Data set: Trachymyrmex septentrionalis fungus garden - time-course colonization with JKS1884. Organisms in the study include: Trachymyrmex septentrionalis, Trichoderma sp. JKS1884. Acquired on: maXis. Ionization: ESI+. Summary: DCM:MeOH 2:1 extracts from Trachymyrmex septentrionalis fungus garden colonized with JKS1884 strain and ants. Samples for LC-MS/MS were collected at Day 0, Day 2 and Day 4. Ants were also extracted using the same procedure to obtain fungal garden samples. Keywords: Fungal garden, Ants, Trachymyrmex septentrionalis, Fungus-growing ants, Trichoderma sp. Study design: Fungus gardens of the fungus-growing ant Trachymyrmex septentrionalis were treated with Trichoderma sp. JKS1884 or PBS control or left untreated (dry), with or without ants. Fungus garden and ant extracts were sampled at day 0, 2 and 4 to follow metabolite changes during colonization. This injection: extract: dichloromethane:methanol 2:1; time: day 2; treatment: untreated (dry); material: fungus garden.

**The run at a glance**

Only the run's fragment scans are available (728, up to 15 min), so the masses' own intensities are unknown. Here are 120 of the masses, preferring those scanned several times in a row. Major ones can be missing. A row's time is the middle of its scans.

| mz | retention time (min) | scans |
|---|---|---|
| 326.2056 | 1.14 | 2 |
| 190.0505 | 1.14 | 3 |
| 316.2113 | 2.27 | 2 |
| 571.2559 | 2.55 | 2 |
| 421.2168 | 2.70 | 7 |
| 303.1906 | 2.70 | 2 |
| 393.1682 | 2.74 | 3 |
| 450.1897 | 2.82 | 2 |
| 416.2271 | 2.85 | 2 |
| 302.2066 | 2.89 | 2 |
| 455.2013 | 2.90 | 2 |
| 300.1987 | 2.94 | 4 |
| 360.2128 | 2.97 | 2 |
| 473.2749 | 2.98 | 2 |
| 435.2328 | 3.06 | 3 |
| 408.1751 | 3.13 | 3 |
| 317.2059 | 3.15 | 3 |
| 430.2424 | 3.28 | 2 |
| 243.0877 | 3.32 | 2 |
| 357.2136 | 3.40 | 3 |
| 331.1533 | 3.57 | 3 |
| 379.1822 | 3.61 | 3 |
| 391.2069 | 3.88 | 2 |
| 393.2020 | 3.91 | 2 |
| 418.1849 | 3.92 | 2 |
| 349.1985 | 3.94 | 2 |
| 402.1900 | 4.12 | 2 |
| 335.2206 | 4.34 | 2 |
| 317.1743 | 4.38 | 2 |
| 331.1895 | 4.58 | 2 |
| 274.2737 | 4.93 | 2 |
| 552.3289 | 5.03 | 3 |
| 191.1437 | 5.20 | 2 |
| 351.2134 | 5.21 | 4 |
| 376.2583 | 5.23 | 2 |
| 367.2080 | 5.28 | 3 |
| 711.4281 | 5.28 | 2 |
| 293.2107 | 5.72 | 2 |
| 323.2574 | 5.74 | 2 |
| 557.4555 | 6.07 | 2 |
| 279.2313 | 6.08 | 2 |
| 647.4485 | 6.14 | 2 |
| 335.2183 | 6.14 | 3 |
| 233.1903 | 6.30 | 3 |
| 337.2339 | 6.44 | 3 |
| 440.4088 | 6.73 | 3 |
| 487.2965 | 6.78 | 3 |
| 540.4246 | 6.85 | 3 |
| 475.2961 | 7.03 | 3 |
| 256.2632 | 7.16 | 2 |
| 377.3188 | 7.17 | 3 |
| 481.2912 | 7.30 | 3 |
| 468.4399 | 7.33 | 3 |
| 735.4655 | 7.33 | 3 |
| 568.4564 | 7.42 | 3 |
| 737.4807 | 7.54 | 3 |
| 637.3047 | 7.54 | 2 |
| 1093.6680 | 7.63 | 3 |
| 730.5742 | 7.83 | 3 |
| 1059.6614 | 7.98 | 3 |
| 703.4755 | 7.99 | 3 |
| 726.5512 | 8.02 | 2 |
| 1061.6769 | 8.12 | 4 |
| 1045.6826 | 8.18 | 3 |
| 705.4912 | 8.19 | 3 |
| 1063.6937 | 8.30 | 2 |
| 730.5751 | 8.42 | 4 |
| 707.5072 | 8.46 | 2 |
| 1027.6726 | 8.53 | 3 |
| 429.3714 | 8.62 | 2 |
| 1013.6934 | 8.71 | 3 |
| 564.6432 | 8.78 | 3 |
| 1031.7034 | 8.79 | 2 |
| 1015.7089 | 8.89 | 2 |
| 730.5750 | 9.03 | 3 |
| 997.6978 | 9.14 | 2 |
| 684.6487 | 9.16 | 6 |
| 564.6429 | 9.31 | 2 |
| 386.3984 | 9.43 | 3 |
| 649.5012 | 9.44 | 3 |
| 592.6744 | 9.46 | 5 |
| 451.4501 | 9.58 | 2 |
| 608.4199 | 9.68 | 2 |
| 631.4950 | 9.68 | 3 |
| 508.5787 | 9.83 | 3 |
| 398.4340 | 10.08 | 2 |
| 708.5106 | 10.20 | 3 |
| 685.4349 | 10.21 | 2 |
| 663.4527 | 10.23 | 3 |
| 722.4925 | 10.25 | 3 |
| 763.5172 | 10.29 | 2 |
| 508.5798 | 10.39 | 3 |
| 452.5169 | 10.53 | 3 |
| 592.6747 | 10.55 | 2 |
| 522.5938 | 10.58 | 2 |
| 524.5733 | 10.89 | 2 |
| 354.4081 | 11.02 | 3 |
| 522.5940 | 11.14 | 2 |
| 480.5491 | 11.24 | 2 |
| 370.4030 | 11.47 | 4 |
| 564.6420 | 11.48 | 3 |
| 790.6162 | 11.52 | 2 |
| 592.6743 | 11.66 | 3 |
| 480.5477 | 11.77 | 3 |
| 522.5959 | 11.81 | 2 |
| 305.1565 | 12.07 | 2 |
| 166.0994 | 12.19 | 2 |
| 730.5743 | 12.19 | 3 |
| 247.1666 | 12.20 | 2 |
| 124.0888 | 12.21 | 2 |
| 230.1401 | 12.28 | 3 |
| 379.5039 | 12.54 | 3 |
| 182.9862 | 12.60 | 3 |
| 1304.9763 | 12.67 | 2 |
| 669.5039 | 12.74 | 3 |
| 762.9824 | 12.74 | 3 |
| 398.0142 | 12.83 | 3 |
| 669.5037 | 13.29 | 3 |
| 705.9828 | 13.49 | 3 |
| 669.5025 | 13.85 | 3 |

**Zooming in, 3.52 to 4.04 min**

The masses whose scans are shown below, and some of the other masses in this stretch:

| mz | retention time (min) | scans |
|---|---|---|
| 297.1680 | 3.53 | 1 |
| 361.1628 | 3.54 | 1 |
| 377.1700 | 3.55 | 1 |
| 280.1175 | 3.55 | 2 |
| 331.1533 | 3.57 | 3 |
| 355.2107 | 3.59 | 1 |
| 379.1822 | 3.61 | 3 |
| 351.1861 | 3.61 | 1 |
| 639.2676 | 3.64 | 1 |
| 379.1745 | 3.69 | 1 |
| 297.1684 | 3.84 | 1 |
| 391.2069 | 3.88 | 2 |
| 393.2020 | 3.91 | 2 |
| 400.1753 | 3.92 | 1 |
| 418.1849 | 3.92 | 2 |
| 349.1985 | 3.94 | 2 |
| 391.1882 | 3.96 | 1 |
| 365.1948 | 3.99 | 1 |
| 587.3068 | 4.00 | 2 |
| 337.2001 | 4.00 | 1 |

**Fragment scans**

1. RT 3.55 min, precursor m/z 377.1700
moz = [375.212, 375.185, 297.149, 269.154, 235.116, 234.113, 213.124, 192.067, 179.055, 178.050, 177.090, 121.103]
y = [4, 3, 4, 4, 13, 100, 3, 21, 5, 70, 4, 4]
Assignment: C19H25N2O6+; most likely C19H24N2O6 as [M+H]+. No structure assigned. Estimated probability 0.81.
Possible structures for C19H24N2O6 [M+H]+ (probability):
  CC(C)CC(C(=O)N1CCCC1C(=O)O)N1Cc2c(O)cc(O)cc2C1=O (in silico) 0.18
  not listed 0.82
Peak formulas, by exact mass:
  121.103 C9H13+
  178.050 C9H8NO3+
  192.067 C10H10NO3+
  234.113 C13H16NO3+

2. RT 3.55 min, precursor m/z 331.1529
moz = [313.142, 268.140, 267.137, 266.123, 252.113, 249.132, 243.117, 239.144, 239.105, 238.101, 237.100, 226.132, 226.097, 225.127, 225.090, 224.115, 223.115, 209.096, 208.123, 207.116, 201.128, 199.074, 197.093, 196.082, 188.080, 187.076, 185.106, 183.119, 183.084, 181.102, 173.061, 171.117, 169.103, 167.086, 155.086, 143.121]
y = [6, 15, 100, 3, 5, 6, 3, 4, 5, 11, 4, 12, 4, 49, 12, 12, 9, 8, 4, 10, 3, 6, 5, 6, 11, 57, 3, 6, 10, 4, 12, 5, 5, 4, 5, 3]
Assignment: Ion formula C19H23O5+; adduct and structure open. A better scan would help confirm this.

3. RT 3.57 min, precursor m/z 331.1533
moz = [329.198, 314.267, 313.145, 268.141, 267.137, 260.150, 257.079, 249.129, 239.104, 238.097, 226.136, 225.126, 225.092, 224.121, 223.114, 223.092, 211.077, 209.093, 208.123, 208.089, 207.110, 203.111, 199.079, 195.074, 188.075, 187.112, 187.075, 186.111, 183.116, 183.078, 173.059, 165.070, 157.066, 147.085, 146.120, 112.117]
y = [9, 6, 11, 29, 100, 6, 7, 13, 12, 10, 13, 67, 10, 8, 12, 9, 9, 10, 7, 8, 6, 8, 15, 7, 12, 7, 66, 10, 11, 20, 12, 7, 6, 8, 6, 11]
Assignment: Ion formula C19H23O5+; adduct and structure open. A better scan would help confirm this.

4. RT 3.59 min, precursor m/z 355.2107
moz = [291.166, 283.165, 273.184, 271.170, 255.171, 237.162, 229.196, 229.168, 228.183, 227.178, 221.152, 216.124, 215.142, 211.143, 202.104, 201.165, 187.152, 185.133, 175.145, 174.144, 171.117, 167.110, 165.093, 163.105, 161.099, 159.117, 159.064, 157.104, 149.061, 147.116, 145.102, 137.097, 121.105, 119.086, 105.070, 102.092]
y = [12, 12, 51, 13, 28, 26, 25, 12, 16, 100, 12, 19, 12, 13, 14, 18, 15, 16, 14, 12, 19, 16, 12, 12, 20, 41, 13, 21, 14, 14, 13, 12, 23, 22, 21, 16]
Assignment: C19H31O6+; most likely C19H30O6 as [M+H]+. No structure assigned.

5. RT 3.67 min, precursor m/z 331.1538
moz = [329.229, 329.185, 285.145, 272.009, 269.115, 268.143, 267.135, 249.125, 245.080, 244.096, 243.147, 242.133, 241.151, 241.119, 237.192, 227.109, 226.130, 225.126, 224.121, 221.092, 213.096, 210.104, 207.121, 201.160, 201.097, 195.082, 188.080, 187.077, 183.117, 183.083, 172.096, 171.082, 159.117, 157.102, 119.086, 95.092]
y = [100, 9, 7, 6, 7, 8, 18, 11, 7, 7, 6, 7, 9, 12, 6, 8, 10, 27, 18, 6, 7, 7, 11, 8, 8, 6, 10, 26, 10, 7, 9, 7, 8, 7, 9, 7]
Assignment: C19H23O5+; most likely C19H22O5 as [M+H]+. No structure assigned. Much of the strong signal is not assigned to this ion.

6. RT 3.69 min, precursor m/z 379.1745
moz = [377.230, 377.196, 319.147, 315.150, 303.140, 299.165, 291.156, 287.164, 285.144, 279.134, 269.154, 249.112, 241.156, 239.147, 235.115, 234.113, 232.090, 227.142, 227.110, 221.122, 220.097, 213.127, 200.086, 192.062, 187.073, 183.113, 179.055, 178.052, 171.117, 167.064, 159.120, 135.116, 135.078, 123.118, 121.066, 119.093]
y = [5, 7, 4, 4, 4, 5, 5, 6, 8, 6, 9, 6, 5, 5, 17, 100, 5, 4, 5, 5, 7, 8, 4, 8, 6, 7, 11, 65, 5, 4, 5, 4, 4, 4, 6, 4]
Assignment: Best ion formula, uncertain: C20H27O7+. A better scan would help confirm this. Much of the strong signal is not assigned to this ion.

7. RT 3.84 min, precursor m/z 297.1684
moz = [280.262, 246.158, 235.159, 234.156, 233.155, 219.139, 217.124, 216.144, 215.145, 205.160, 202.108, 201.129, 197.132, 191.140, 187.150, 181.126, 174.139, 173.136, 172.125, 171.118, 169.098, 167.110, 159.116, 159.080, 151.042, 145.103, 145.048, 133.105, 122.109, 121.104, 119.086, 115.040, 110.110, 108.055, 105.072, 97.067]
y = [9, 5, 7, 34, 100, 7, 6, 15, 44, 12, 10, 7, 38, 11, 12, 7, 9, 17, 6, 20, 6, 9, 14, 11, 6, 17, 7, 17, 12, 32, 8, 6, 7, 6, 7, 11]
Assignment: C16H25O5+; most likely C16H24O5 as [M+H]+. No structure assigned. A better scan would help confirm this. Estimated probability 0.74.
Peak formulas, by exact mass:
  115.040 C5H7O3+
  119.086 C9H11+
  171.118 C13H15+
  187.150 C14H19+
  197.132 C15H17+
  201.129 C14H17O+
  205.160 C14H21O+ (C2H4O4 lost)
  215.145 C15H19O+
  217.124 C14H17O2+
  219.139 C14H19O2+ (C2H6O3 lost)
  233.155 C15H21O2+ (CH2O2 + H2O lost)

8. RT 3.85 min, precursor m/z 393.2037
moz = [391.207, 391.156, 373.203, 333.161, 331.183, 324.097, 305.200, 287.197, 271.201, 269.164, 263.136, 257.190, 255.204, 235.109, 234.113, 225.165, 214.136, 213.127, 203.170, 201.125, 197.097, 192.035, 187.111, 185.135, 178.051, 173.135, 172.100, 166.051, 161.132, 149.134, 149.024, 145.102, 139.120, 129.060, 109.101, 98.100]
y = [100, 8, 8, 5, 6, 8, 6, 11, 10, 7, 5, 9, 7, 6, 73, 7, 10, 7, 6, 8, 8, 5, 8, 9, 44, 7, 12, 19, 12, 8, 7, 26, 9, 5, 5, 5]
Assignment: Best ion formula, uncertain: C20H29N2O6+. A better scan would help confirm this. Estimated probability 0.73.
Peak formulas, by exact mass:
  109.101 C8H13+
  145.102 C11H13+
  149.024 C8H5O3+
  149.134 C11H17+
  166.051 C8H8NO3+
  172.100 C11H12N2+•
  178.051 C9H8NO3+
  197.097 C14H13O+
  201.125 C9H17N2O3+
  213.127 C15H17O+
  225.165 C17H21+
  234.113 C13H16NO3+
  235.109 C12H15N2O3+
  257.190 C18H25O+

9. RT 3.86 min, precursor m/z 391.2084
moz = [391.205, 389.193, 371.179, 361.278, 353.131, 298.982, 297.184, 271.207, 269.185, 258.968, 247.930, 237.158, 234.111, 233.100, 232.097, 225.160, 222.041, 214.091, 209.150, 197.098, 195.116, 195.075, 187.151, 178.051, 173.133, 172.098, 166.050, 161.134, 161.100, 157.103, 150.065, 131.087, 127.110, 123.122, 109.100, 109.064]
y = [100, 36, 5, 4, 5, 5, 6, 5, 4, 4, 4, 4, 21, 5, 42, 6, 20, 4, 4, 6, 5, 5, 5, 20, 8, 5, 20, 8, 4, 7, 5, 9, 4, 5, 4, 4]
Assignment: Low-mass fragments fit 173.133 C13H17+, 161.134 C12H17+, 157.103 C12H13+, 131.087 C10H11+.

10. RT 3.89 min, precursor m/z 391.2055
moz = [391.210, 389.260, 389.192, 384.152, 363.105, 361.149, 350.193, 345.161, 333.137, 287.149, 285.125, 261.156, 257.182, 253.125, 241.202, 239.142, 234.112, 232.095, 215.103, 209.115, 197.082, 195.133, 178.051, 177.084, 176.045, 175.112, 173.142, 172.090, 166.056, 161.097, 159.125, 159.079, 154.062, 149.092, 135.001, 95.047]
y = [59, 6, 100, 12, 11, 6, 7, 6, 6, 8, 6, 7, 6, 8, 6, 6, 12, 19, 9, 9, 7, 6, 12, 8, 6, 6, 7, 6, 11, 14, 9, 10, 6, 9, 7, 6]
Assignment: Best ion formula, uncertain: C20H32NaO6+. A better scan would help confirm this.

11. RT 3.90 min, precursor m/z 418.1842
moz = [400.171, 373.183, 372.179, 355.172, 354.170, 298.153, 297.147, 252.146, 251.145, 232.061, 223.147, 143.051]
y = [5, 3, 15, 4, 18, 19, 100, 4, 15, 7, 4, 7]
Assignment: Best ion formula, uncertain: C22H28NO7+. A better scan would help confirm this.

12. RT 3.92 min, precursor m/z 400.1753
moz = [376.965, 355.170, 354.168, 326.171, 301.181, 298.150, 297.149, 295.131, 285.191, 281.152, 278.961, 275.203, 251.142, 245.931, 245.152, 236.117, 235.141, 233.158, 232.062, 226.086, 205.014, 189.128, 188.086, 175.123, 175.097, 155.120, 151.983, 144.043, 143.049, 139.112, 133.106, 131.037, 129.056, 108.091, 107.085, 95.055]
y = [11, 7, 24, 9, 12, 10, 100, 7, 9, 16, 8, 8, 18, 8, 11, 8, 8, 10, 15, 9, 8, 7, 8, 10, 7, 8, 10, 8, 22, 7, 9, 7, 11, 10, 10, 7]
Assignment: Ion formula C22H26NO6+; adduct and structure open. A better scan would help confirm this. Estimated probability 0.95.
Peak formulas, by exact mass:
  139.112 C9H15O+
  143.049 C10H7O+
  175.097 C8H15O4+
  189.128 C13H17O+
  232.062 C12H10NO4+
  297.149 C19H21O3+
  301.181 C19H25O3+ (C3HNO3 lost)

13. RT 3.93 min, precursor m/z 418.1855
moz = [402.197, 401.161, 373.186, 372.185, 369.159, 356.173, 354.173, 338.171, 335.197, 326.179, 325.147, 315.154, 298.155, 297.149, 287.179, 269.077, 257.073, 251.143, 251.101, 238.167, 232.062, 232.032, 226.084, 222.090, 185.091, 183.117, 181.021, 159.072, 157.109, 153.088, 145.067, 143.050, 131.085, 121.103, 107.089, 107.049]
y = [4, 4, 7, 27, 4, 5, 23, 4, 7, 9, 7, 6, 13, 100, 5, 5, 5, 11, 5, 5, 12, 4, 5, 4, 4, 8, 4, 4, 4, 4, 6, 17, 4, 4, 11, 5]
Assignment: Best ion formula, uncertain: C22H28NO7+. Estimated probability 0.81.
Peak formulas, by exact mass:
  107.049 C7H7O+
  143.050 C10H7O+
  183.117 C14H15+
  232.062 C12H10NO4+
  251.143 C18H19O+
  297.149 C19H21O3+
  325.147 C20H21O4+ (C2H7NO3 lost)
  354.173 C21H24NO4+ (CH2O2 + H2O lost)
  401.161 C22H25O7+ (NH3 lost)

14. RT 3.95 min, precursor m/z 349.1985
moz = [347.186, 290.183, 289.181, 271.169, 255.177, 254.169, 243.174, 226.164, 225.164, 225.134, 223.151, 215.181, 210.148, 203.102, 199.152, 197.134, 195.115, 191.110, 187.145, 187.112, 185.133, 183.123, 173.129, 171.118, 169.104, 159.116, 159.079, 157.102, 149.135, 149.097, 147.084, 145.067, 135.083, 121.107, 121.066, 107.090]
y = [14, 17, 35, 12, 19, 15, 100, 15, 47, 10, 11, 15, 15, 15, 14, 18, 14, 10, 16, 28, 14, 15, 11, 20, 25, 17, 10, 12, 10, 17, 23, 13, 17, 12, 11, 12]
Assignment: Best ion formula, uncertain: C20H29O5+. Estimated probability 0.60.
Peak formulas, by exact mass:
  121.066 C8H9O+
  149.097 C10H13O+
  157.102 C12H13+
  171.118 C13H15+
  185.133 C14H17+
  187.112 C13H15O+
  197.134 C15H17+
  215.181 C16H23+
  225.164 C17H21+
  243.174 C17H23O+
  254.169 C18H22O+•
  255.177 C18H23O+ (C2H6O4 lost)
  271.169 C18H23O2+ (C2H6O3 lost)
  289.181 C18H25O3+ (C2H4O2 lost)

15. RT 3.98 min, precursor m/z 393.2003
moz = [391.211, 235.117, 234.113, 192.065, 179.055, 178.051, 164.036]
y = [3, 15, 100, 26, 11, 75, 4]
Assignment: Best ion formula, uncertain: C20H29N2O6+. Estimated probability 0.66.
Peak formulas, by exact mass:
  178.051 C9H8NO3+
  192.065 C10H10NO3+
  234.113 C13H16NO3+

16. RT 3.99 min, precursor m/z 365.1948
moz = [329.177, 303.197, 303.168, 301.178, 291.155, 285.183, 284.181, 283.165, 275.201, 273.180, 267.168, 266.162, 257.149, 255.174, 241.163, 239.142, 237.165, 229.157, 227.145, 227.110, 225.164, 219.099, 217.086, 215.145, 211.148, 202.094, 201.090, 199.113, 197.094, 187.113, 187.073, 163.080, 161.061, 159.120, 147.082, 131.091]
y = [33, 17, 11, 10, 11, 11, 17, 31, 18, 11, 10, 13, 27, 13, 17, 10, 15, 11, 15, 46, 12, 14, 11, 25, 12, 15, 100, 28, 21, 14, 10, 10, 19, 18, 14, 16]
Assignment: C20H29O6+; most likely C20H28O6 as [M+H]+. No structure assigned.

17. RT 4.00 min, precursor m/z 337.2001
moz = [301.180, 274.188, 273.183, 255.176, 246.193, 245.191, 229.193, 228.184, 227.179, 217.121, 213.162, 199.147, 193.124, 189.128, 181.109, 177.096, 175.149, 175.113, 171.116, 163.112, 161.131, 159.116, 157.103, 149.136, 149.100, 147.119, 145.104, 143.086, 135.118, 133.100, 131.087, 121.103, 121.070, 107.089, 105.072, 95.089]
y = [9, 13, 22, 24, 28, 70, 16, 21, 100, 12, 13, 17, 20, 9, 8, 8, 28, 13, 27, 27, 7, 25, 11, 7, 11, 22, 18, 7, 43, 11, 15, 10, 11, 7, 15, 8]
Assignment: C19H29O5+; most likely C19H28O5 as [M+H]+. No structure assigned. A better scan would help confirm this. Estimated probability 0.75.
Peak formulas, by exact mass:
  131.087 C10H11+
  135.118 C10H15+
  143.086 C11H11+
  147.119 C11H15+
  157.103 C12H13+
  163.112 C11H15O+
  175.113 C12H15O+
  175.149 C13H19+
  181.109 C7H17O5+
  189.128 C13H17O+
  193.124 C12H17O2+
  227.179 C17H23+
  245.191 C17H25O+ (C2H4O4 lost)
  255.176 C18H23O+
  301.180 C19H25O3+ (2 H2O lost)

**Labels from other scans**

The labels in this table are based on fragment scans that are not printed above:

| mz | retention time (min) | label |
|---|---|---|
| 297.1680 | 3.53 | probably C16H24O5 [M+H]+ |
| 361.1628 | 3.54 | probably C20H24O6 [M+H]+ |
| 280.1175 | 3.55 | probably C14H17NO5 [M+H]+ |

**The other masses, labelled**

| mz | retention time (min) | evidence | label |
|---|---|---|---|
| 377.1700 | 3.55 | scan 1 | probably C19H24N2O6 [M+H]+ |
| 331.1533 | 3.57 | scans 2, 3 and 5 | probably C19H22O5 [M+H]+ (the spectrum may be mixed) |
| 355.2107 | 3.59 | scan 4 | probably C19H30O6 [M+H]+ |
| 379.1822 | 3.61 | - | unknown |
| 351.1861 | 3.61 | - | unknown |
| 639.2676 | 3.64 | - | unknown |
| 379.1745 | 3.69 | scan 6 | tentatively C20H27O7+ (the spectrum may be mixed) |
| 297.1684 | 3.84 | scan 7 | probably C16H24O5 [M+H]+ |
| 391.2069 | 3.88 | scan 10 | tentatively C20H32NaO6+ |
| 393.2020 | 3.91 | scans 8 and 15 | tentatively C20H29N2O6+ |
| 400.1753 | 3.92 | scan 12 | probably C22H26NO6+ |
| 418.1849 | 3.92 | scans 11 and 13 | tentatively C22H28NO7+ |
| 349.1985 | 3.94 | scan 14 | tentatively C20H29O5+ |
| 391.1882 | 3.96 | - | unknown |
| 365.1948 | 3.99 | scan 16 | probably C20H28O6 [M+H]+ |
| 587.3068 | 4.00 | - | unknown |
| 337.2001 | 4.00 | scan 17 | probably C19H28O5 [M+H]+ |